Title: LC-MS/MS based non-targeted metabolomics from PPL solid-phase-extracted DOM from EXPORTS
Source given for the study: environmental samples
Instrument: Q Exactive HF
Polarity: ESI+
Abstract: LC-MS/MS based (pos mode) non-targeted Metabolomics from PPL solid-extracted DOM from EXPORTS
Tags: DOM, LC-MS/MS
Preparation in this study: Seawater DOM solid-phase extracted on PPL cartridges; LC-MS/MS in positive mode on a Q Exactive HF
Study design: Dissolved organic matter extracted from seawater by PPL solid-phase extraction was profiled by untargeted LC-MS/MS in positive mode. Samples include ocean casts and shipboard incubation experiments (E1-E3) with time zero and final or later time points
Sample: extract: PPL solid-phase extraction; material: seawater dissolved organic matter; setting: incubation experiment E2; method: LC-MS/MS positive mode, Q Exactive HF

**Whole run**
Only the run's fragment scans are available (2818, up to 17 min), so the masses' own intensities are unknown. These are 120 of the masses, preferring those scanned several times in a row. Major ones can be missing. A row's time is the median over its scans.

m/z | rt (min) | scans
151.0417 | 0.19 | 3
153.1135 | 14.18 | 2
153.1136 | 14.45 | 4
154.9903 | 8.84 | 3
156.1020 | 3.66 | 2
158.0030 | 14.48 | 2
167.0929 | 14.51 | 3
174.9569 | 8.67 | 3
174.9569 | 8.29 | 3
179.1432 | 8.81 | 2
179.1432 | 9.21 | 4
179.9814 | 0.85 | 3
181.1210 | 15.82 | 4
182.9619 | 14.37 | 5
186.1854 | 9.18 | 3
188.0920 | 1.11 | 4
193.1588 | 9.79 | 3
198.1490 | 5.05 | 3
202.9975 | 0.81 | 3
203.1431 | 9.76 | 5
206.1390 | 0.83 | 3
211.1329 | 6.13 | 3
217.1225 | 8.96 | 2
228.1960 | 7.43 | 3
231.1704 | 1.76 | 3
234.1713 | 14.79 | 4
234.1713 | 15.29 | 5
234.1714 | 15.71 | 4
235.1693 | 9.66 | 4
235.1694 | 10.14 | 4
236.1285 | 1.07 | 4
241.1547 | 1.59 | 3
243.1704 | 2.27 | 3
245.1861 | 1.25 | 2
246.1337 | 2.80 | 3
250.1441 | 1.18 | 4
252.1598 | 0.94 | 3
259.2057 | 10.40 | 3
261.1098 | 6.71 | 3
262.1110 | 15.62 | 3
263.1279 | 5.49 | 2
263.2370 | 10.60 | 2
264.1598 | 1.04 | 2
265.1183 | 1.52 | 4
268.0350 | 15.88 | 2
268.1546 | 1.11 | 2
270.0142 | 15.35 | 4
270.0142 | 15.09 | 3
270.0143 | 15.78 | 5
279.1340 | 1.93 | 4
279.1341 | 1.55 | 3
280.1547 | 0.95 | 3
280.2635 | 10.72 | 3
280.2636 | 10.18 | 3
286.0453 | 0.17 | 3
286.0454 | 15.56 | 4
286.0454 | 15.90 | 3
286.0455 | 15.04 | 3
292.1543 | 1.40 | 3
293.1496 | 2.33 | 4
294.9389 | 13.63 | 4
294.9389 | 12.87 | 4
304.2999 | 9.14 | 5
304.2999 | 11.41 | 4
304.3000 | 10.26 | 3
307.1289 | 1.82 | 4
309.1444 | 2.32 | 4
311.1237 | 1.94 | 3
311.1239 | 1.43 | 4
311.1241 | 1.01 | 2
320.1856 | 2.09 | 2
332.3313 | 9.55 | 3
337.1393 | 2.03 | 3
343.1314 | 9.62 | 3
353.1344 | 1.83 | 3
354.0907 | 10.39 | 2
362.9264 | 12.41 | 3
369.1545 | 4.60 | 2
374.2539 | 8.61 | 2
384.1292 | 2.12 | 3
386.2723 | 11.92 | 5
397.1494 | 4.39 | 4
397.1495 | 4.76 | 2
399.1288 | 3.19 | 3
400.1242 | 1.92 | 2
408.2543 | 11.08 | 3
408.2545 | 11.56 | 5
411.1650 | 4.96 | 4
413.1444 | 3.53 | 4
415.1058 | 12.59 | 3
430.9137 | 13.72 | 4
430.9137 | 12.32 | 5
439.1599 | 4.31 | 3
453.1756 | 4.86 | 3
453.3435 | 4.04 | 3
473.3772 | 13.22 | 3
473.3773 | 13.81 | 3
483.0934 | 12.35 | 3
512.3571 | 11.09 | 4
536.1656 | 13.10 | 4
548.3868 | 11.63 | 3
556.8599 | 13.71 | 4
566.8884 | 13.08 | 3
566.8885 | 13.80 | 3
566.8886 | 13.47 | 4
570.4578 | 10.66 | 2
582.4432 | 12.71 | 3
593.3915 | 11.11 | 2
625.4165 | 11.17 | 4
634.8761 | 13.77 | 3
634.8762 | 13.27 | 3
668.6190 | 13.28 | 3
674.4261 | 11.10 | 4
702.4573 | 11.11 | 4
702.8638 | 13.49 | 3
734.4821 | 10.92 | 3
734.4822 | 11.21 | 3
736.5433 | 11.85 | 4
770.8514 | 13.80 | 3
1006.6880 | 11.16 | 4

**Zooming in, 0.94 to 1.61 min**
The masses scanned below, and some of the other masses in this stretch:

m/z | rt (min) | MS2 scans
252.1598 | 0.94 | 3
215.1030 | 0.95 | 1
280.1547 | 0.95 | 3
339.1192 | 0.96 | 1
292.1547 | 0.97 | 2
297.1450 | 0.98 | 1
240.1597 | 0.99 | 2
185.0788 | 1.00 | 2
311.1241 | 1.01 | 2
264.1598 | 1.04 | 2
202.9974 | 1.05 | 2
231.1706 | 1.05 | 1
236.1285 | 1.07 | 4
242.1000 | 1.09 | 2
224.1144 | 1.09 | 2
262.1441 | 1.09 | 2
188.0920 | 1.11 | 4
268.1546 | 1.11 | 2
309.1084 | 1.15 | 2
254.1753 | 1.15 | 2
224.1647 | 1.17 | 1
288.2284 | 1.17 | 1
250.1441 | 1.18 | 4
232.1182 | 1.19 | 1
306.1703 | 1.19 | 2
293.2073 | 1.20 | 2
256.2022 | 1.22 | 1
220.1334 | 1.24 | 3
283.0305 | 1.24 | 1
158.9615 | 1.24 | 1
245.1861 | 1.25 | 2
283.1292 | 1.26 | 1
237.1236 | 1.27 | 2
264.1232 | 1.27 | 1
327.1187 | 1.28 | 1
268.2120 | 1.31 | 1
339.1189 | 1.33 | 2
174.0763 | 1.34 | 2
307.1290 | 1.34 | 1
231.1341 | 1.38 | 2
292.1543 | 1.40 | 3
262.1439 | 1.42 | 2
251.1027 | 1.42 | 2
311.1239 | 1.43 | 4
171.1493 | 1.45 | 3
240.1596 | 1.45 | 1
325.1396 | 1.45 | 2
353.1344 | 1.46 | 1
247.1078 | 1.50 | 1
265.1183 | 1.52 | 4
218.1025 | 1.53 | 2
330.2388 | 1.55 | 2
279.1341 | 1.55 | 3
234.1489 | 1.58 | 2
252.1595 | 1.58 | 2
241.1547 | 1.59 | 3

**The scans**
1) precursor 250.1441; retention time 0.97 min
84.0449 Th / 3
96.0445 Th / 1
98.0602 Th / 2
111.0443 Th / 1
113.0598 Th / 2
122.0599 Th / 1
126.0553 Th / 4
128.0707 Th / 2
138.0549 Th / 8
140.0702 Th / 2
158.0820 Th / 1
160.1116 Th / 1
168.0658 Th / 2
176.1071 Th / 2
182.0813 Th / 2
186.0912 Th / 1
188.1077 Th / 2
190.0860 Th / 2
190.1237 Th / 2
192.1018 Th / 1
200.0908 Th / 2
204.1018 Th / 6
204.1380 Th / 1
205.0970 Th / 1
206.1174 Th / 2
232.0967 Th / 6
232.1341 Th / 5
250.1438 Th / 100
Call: The ion is C14H20NO3+. (p = 0.95).
Fragment ions:
m/z 250.1438 precursor
m/z 232.1341 C14H18NO2+ (H2O lost)
m/z 206.1174 C12H16NO2+ (C2H4O lost)
m/z 204.1380 C13H18NO+ (CH2O2 lost)
m/z 204.1018 C12H14NO2+ (C2H6O lost)
m/z 192.1018 C11H14NO2+ (C3H6O lost)
m/z 190.1237 C12H16NO+ (C2H4O2 lost)
m/z 190.0860 C11H12NO2+ (C3H8O lost)
m/z 188.1077 C12H14NO+ (C2H6O2 lost)
m/z 186.0912 C12H12NO+
m/z 182.0813 C9H12NO3+ (C5H8 lost)
m/z 176.1071 C11H14NO+ (C3H6O2 lost)
m/z 168.0658 C8H10NO3+ (C6H10 lost)
m/z 160.1116 C11H14N+ (C3H6O3 lost)
m/z 158.0820 C7H12NO3+ (C7H8 lost)
m/z 140.0702 C7H10NO2+
m/z 138.0549 C7H8NO2+
m/z 128.0707 C6H10NO2+
m/z 126.0553 C6H8NO2+
m/z 122.0599 C7H8NO+
m/z 113.0598 C6H9O2+
m/z 111.0443 C6H7O2+
m/z 98.0602 C5H8NO+
m/z 96.0445 C5H6NO+
m/z 84.0449 C4H6NO+

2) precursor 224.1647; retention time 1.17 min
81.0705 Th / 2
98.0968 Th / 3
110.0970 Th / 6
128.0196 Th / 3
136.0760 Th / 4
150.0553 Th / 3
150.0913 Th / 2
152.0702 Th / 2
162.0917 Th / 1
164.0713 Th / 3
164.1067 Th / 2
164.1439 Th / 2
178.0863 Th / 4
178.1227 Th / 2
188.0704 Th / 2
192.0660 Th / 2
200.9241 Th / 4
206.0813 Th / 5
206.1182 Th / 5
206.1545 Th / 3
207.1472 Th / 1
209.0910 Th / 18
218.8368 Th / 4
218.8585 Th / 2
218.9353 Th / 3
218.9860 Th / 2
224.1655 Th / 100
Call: Tentative composition C13H22NO2+. This scan alone may not settle the call.

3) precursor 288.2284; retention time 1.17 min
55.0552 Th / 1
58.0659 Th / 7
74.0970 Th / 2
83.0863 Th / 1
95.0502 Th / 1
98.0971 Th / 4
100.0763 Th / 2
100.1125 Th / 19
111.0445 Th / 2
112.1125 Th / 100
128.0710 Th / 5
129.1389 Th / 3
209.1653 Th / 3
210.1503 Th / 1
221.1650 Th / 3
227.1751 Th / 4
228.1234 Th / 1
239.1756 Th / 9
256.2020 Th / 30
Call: Tentative composition C14H30N3O3+. (p = 0.58).
Fragment ions:
m/z 256.2020 C13H26N3O2+ (CH4O lost)
m/z 239.1756 C13H23N2O2+
m/z 128.0710 C6H10NO2+
m/z 112.1125 C7H14N+
m/z 100.1125 C6H14N+
m/z 98.0971 C6H12N+
m/z 58.0659 C3H8N+

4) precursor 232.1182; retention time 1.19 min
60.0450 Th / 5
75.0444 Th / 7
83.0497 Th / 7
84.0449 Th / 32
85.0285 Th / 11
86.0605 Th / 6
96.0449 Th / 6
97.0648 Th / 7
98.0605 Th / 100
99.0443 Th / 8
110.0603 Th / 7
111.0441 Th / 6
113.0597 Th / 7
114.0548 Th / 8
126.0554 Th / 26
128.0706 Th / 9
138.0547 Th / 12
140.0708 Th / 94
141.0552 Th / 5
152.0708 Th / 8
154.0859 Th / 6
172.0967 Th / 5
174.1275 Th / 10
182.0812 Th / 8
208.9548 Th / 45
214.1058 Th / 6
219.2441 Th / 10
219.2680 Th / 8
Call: Tentative composition C10H18NO5+. (p = 0.55).
Fragment ions:
m/z 182.0812 C9H12NO3+
m/z 172.0967 C8H14NO3+ (C2H4O2 lost)
m/z 154.0859 C8H12NO2+ (C2H6O3 lost)
m/z 152.0708 C8H10NO2+
m/z 141.0552 C7H9O3+ (C3H9NO2 lost)
m/z 140.0708 C7H10NO2+ (C3H8O3 lost)
m/z 138.0547 C7H8NO2+
m/z 128.0706 C6H10NO2+
m/z 126.0554 C6H8NO2+
m/z 114.0548 C5H8NO2+
m/z 113.0597 C6H9O2+
m/z 111.0441 C6H7O2+
m/z 110.0603 C6H8NO+
m/z 99.0443 C5H7O2+
m/z 98.0605 C5H8NO+
m/z 97.0648 C6H9O+
m/z 96.0449 C5H6NO+
m/z 86.0605 C4H8NO+
m/z 85.0285 C4H5O2+
m/z 84.0449 C4H6NO+
m/z 83.0497 C5H7O+
m/z 75.0444 C3H7O2+
m/z 60.0450 C2H6NO+

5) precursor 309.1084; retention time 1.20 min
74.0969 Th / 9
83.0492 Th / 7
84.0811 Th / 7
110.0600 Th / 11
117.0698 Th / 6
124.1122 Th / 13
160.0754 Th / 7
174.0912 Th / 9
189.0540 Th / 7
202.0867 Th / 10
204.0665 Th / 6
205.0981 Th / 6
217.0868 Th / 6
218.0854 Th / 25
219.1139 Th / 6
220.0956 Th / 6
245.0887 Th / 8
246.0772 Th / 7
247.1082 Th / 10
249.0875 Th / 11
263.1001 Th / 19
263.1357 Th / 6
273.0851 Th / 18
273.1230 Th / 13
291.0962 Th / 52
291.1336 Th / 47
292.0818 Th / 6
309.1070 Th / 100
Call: Mass differences fit NH3 to 292.0818, C2H4O2 to 249.0875. By mass alone: 124.1122 C8H14N+, 117.0698 C9H9+, 110.0600 C6H8NO+, 84.0811 C5H10N+, 83.0492 C5H7O+, 74.0969 C4H12N+. No formula scored well. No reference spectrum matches.

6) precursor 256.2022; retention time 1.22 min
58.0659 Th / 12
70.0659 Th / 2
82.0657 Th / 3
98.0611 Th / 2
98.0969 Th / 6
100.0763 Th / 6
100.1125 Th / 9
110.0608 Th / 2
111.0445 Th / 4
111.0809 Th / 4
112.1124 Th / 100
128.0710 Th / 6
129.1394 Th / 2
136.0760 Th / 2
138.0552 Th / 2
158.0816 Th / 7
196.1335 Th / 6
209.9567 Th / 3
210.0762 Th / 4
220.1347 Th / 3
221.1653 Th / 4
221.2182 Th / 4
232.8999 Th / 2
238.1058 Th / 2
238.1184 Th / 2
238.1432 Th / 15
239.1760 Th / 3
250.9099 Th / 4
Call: Ion C13H26N3O2+, likely [M+H]+ of C13H25N3O2; structure open. (p = 0.81).
Fragment ions:
m/z 196.1335 C11H18NO2+ (C2H8N2 lost)
m/z 128.0710 C6H10NO2+
m/z 112.1124 C7H14N+
m/z 100.1125 C6H14N+
m/z 100.0763 C5H10NO+
m/z 98.0969 C6H12N+
m/z 58.0659 C3H8N+

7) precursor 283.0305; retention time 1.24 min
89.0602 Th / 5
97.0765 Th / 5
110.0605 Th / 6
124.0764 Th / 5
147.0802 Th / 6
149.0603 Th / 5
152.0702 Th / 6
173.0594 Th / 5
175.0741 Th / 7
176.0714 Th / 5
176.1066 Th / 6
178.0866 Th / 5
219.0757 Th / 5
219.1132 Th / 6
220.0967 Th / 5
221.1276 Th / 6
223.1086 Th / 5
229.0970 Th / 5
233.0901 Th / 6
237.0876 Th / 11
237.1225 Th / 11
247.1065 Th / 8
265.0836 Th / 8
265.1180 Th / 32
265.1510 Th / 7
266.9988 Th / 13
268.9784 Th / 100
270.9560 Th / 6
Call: No formula scored well. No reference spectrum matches.

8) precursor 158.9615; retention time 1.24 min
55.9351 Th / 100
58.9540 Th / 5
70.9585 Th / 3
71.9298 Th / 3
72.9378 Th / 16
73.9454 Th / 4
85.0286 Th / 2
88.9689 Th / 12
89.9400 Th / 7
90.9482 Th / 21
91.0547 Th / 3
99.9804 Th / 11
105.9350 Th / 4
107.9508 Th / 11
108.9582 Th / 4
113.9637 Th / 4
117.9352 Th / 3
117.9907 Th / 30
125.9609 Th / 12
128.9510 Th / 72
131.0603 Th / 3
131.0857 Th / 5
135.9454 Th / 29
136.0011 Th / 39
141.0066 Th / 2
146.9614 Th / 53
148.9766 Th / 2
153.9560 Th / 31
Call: Likely salt cluster ion. (p = 0.80)

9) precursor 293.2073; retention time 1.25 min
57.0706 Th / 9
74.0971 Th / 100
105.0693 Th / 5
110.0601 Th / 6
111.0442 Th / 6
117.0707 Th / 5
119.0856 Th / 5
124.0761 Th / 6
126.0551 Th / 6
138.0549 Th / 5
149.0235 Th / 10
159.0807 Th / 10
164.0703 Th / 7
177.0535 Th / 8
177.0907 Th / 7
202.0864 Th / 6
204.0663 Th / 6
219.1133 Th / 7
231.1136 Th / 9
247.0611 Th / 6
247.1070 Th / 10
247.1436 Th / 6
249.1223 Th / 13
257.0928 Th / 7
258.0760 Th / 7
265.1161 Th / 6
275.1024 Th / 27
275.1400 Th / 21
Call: Tentative composition C13H29N2O5+. Another ion of the same compound would help confirm this. (p = 0.71).
Fragment ions:
m/z 159.0807 C11H11O+
m/z 138.0549 C7H8NO2+
m/z 126.0551 C6H8NO2+
m/z 124.0761 C7H10NO+
m/z 119.0856 C9H11+
m/z 117.0707 C9H9+
m/z 111.0442 C6H7O2+
m/z 110.0601 C6H8NO+
m/z 105.0693 C8H9+
m/z 74.0971 C4H12N+
m/z 57.0706 C4H9+

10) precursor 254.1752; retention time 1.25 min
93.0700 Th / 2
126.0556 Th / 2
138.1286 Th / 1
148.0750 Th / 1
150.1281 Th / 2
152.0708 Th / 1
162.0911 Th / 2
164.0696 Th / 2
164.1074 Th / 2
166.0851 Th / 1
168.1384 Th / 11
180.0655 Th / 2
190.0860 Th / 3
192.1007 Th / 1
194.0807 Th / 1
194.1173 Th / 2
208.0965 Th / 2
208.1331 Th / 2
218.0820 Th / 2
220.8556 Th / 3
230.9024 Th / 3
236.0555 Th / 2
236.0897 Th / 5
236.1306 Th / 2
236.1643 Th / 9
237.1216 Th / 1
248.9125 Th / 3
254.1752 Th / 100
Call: The ion is C14H24NO3+. Another ion of the same compound would help confirm this.

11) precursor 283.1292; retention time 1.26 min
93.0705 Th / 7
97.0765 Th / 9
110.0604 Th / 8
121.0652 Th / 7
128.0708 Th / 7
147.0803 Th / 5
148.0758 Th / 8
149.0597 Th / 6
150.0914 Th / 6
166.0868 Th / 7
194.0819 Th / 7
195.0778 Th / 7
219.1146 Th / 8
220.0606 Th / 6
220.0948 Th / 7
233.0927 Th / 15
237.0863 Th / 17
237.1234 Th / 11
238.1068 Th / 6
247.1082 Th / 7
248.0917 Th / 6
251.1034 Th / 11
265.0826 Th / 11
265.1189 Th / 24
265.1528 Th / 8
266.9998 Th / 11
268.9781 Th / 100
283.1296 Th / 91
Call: Tentative composition C13H19N2O5+.

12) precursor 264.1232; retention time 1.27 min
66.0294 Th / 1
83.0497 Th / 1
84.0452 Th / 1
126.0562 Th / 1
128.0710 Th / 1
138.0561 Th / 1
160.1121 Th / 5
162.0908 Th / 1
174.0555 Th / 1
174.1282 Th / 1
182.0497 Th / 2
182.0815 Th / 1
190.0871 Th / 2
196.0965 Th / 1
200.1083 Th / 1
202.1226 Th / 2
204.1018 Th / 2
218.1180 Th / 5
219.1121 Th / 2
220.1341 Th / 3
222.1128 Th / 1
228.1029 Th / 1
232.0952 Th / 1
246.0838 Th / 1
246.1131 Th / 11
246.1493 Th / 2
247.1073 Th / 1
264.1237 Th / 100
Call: Ion C14H18NO4+, likely [M+H]+ of C14H17NO4; structure open. (p = 0.75).
Fragment ions:
m/z 264.1237 precursor
m/z 246.1131 C14H16NO3+ (H2O lost)
m/z 228.1029 C14H14NO2+ (2 H2O lost)
m/z 222.1128 C12H16NO3+ (C2H2O lost)
m/z 220.1341 C13H18NO2+ (CO2 lost)
m/z 218.1180 C13H16NO2+ (CH2O2 lost)
m/z 204.1018 C12H14NO2+ (C2H4O2 lost)
m/z 202.1226 C13H16NO+ (CH2O3 lost)
m/z 200.1083 C13H14NO+ (CH2O2 + H2O lost)
m/z 196.0965 C10H14NO3+ (C4H4O lost)
m/z 190.0871 C11H12NO2+ (C3H6O2 lost)
m/z 182.0815 C9H12NO3+ (C5H6O lost)
m/z 174.1282 C12H16N+ (C2H2O4 lost)
m/z 174.0555 C10H8NO2+ (C4H10O2 lost)
m/z 160.1121 C11H14N+
m/z 138.0561 C7H8NO2+
m/z 128.0710 C6H10NO2+
m/z 126.0562 C6H8NO2+
m/z 84.0452 C4H6NO+
m/z 83.0497 C5H7O+

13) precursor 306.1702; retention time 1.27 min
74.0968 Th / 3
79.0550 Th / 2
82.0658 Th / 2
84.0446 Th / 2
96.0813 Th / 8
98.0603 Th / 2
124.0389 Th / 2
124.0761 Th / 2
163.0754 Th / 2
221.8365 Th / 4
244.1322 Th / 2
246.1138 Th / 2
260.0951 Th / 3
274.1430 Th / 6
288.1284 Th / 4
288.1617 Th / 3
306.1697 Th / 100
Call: Tentative composition C17H24NO4+. (p = 0.73).
Fragment ions:
m/z 306.1697 precursor
m/z 246.1138 C14H16NO3+ (C3H8O lost)
m/z 163.0754 C10H11O2+
m/z 124.0761 C7H10NO+
m/z 124.0389 C6H6NO2+
m/z 98.0603 C5H8NO+
m/z 96.0813 C6H10N+
m/z 84.0446 C4H6NO+
m/z 82.0658 C5H8N+
m/z 79.0550 C6H7+
m/z 74.0968 C4H12N+

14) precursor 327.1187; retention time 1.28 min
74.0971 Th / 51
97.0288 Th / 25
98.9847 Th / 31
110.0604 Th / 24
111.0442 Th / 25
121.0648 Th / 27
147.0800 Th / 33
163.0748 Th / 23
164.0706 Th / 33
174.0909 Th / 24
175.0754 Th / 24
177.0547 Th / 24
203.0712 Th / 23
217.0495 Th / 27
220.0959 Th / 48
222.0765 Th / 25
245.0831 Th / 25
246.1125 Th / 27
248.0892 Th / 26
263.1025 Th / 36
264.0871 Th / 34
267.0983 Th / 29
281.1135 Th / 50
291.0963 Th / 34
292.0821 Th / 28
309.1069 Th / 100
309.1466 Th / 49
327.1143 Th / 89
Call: Ion C14H19N2O7+, likely [M+H]+ of C14H18N2O7; structure open. This scan alone may not settle the call. (p = 0.73).
Fragment ions:
m/z 292.0821 C14H14NO6+ (H2O + NH3 lost)
m/z 281.1135 C13H17N2O5+ (CH2O2 lost)
m/z 267.0983 C12H15N2O5+ (C2H4O2 lost)
m/z 264.0871 C13H14NO5+ (CH5NO2 lost)
m/z 222.0765 C11H12NO4+
m/z 217.0495 C12H9O4+
m/z 203.0712 C12H11O3+
m/z 177.0547 C10H9O3+
m/z 175.0754 C11H11O2+
m/z 164.0706 C9H10NO2+
m/z 147.0800 C10H11O+
m/z 121.0648 C8H9O+
m/z 111.0442 C6H7O2+
m/z 110.0604 C6H8NO+
m/z 97.0288 C5H5O2+
m/z 74.0971 C4H12N+
Possible structures for C14H18N2O7 [M+H]+ (probability):
Humilixanthin, O=C(O)C1=CC(=CC=NC(CCCO)C(=O)O)CC(C(=O)O)N1 (0.16)
not listed (0.84)

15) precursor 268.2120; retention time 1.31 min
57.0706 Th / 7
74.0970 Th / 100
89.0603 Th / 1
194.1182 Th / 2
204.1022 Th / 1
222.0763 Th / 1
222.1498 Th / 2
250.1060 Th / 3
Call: Tentative composition C12H30NO5+. (p = 0.58).
Fragment ions:
m/z 57.0706 C4H9+

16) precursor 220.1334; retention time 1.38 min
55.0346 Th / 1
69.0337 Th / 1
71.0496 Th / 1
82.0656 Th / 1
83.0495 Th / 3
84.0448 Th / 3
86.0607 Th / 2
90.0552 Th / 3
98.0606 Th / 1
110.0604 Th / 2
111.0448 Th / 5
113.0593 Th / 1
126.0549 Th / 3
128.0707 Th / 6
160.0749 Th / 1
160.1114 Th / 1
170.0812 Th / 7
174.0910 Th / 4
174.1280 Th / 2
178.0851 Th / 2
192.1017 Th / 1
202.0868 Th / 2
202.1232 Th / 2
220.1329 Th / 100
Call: Ion C13H18NO2+, likely [M+H]+ of C13H17NO2; structure open. (p = 0.75).
Fragment ions:
m/z 220.1329 precursor
m/z 202.1232 C13H16NO+ (H2O lost)
m/z 192.1017 C11H14NO2+ (C2H4 lost)
m/z 174.1280 C12H16N+ (CH2O2 lost)
m/z 174.0910 C11H12NO+ (C2H6O lost)
m/z 128.0707 C6H10NO2+ (C7H8 lost)
m/z 126.0549 C6H8NO2+ (C7H10 lost)
m/z 113.0593 C6H9O2+
m/z 111.0448 C6H7O2+
m/z 110.0604 C6H8NO+
m/z 98.0606 C5H8NO+
m/z 90.0552 C3H8NO2+
m/z 86.0607 C4H8NO+
m/z 84.0448 C4H6NO+
m/z 83.0495 C5H7O+
m/z 82.0656 C5H8N+
m/z 71.0496 C4H7O+
m/z 69.0337 C4H5O+

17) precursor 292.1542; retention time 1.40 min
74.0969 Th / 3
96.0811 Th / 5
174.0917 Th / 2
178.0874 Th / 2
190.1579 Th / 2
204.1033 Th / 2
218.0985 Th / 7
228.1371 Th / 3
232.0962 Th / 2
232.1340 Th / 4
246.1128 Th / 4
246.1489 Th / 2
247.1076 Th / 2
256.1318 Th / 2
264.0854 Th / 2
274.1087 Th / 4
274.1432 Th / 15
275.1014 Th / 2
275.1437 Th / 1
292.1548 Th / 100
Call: The ion is C16H22NO4+. This scan alone may not settle the call.

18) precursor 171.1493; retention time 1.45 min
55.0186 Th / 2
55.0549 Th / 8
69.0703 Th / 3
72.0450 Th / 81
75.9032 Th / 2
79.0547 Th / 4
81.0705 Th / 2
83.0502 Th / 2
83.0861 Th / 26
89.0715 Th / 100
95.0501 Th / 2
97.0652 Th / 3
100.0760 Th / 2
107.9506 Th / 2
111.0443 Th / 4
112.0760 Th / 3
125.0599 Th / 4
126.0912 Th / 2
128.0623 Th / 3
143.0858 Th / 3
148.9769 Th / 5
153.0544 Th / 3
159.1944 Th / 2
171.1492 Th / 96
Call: Ion C9H19N2O+, likely [M+H]+ of C9H18N2O; structure open. (p = 0.89).
Fragment ions:
m/z 171.1492 precursor
m/z 89.0715 C3H9N2O+ (C6H10 lost)
m/z 83.0861 C6H11+ (C3H8N2O lost)
m/z 72.0450 C3H6NO+ (C6H13N lost)
m/z 55.0549 C4H7+
Possible structures for C9H18N2O [M+H]+ (probability):
3-Cyclohexyl-1,1-dimethylurea, CN(C)C(=O)NC1CCCCC1 (0.14)
not listed (0.86)

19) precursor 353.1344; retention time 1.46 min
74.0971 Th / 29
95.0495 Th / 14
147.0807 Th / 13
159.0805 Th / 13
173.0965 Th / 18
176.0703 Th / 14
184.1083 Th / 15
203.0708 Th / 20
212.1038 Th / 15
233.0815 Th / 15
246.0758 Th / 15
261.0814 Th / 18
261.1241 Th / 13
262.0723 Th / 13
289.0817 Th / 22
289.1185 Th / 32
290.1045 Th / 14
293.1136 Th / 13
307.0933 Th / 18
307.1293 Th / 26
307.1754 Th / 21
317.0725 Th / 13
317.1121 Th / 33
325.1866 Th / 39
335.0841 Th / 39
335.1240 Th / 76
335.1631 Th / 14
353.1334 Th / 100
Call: Tentative composition C16H21N2O7+. (p = 0.57).
Fragment ions:
m/z 353.1334 precursor
m/z 335.1240 C16H19N2O6+ (H2O lost)
m/z 307.1293 C15H19N2O5+ (CH2O2 lost)
m/z 307.0933 C14H15N2O6+ (C2H6O lost)
m/z 293.1136 C14H17N2O5+ (C2H4O2 lost)
m/z 289.1185 C15H17N2O4+ (CH2O2 + H2O lost)
m/z 262.0723 C13H12NO5+ (C3H9NO2 lost)
m/z 261.1241 C14H17N2O3+ (C2H4O4 lost)
m/z 233.0815 C13H13O4+
m/z 203.0708 C12H11O3+
m/z 176.0703 C10H10NO2+
m/z 173.0965 C12H13O+
m/z 159.0805 C11H11O+
m/z 147.0807 C10H11O+
m/z 95.0495 C6H7O+
m/z 74.0971 C4H12N+

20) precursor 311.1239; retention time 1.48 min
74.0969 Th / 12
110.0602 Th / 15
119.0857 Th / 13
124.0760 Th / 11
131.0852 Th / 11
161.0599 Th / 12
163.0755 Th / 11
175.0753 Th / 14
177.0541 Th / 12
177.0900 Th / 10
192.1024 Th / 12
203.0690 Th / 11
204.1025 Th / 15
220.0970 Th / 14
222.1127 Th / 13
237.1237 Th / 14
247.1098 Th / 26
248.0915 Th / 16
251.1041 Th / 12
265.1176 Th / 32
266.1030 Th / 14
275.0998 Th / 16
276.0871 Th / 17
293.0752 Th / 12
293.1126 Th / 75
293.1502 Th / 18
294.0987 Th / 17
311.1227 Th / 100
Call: Mass differences fit NH3 to 294.0987, H2O + NH3 to 276.0871, CH3NO to 266.1030, C2H2O3 to 237.1237. By mass alone: 124.0760 C7H10NO+, 119.0857 C9H11+, 110.0602 C6H8NO+, 74.0969 C4H12N+. No formula scored well. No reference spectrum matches.

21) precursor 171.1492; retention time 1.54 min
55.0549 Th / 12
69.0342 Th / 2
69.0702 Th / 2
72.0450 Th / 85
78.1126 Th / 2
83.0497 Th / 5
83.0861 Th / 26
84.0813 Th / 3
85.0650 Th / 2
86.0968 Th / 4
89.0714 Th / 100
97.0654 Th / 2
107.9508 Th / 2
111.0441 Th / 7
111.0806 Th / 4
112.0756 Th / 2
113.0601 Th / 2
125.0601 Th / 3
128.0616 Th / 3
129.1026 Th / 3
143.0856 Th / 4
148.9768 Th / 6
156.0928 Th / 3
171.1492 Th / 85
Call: Ion C9H19N2O+, likely [M+H]+ of C9H18N2O; structure open. (p = 0.89).
Fragment ions:
m/z 171.1492 precursor
m/z 89.0714 C3H9N2O+ (C6H10 lost)
m/z 83.0861 C6H11+ (C3H8N2O lost)
m/z 83.0497 C5H7O+ (C4H12N2 lost)
m/z 72.0450 C3H6NO+ (C6H13N lost)
m/z 55.0549 C4H7+
Possible structures for C9H18N2O [M+H]+ (probability):
3-Cyclohexyl-1,1-dimethylurea, CN(C)C(=O)NC1CCCCC1 (0.14)
not listed (0.86)

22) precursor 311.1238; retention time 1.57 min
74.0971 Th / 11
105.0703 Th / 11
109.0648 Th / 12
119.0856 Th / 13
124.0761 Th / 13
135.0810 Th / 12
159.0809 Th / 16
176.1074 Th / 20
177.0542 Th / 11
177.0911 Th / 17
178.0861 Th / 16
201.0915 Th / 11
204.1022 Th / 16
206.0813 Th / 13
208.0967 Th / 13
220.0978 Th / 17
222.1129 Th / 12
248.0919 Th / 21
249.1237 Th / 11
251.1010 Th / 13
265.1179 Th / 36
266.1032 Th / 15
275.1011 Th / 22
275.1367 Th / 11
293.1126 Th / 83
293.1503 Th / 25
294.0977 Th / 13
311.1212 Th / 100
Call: Mass differences fit NH3 to 294.0977, CH3NO to 266.1032, CH2O2 to 265.1179. By mass alone: 135.0810 C9H11O+, 124.0761 C7H10NO+, 119.0856 C9H11+, 109.0648 C7H9O+, 105.0703 C8H9+, 74.0971 C4H12N+. No formula scored well. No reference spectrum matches.

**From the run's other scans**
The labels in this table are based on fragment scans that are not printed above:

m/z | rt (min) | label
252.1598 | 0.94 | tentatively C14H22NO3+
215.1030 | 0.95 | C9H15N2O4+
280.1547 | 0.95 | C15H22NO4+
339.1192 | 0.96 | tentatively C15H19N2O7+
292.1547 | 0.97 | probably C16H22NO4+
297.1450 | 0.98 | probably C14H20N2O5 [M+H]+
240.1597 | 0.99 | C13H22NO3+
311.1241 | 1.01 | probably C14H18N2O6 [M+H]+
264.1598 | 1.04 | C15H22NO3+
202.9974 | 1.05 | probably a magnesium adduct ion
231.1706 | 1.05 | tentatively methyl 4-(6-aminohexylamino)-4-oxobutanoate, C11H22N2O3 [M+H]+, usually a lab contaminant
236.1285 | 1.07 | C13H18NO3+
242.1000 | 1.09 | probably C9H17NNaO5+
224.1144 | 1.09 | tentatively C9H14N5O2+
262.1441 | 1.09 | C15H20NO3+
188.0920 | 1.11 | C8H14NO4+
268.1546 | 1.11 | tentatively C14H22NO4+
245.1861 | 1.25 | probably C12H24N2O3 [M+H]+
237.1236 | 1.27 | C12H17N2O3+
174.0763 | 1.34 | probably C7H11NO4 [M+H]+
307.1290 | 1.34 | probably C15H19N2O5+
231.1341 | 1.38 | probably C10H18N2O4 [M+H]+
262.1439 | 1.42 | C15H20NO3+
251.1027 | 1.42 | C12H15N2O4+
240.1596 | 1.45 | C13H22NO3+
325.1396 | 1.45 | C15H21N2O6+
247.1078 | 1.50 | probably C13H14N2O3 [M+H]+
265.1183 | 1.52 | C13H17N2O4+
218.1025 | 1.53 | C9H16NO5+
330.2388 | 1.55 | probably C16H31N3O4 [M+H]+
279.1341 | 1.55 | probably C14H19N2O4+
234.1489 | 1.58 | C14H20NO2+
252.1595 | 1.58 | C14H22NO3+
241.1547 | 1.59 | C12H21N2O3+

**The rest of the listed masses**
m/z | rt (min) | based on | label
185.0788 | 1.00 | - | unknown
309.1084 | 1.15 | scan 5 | unknown
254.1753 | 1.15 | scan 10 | probably C14H24NO3+
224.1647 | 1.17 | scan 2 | tentatively C13H22NO2+
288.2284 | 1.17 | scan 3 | tentatively C14H30N3O3+
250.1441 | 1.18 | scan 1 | C14H20NO3+
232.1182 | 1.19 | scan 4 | tentatively C10H18NO5+
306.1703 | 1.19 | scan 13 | tentatively C17H24NO4+
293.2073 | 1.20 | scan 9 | tentatively C13H29N2O5+
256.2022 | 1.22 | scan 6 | probably C13H25N3O2 [M+H]+
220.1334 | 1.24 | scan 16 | probably C13H17NO2 [M+H]+
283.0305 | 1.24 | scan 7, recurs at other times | unknown (perhaps background, or a peak's tail)
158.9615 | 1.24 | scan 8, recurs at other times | probably a salt cluster ion (perhaps background, or a peak's tail)
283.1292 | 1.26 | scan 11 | tentatively C13H19N2O5+
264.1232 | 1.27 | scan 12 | probably C14H17NO4 [M+H]+
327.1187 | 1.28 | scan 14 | probably C14H18N2O7 [M+H]+
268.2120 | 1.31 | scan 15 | tentatively C12H30NO5+
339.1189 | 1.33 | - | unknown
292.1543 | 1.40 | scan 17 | probably C16H22NO4+
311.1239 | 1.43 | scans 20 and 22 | unknown
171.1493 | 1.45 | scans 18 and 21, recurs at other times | probably C9H18N2O [M+H]+ (perhaps background, or a peak's tail)
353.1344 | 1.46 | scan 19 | tentatively C16H21N2O7+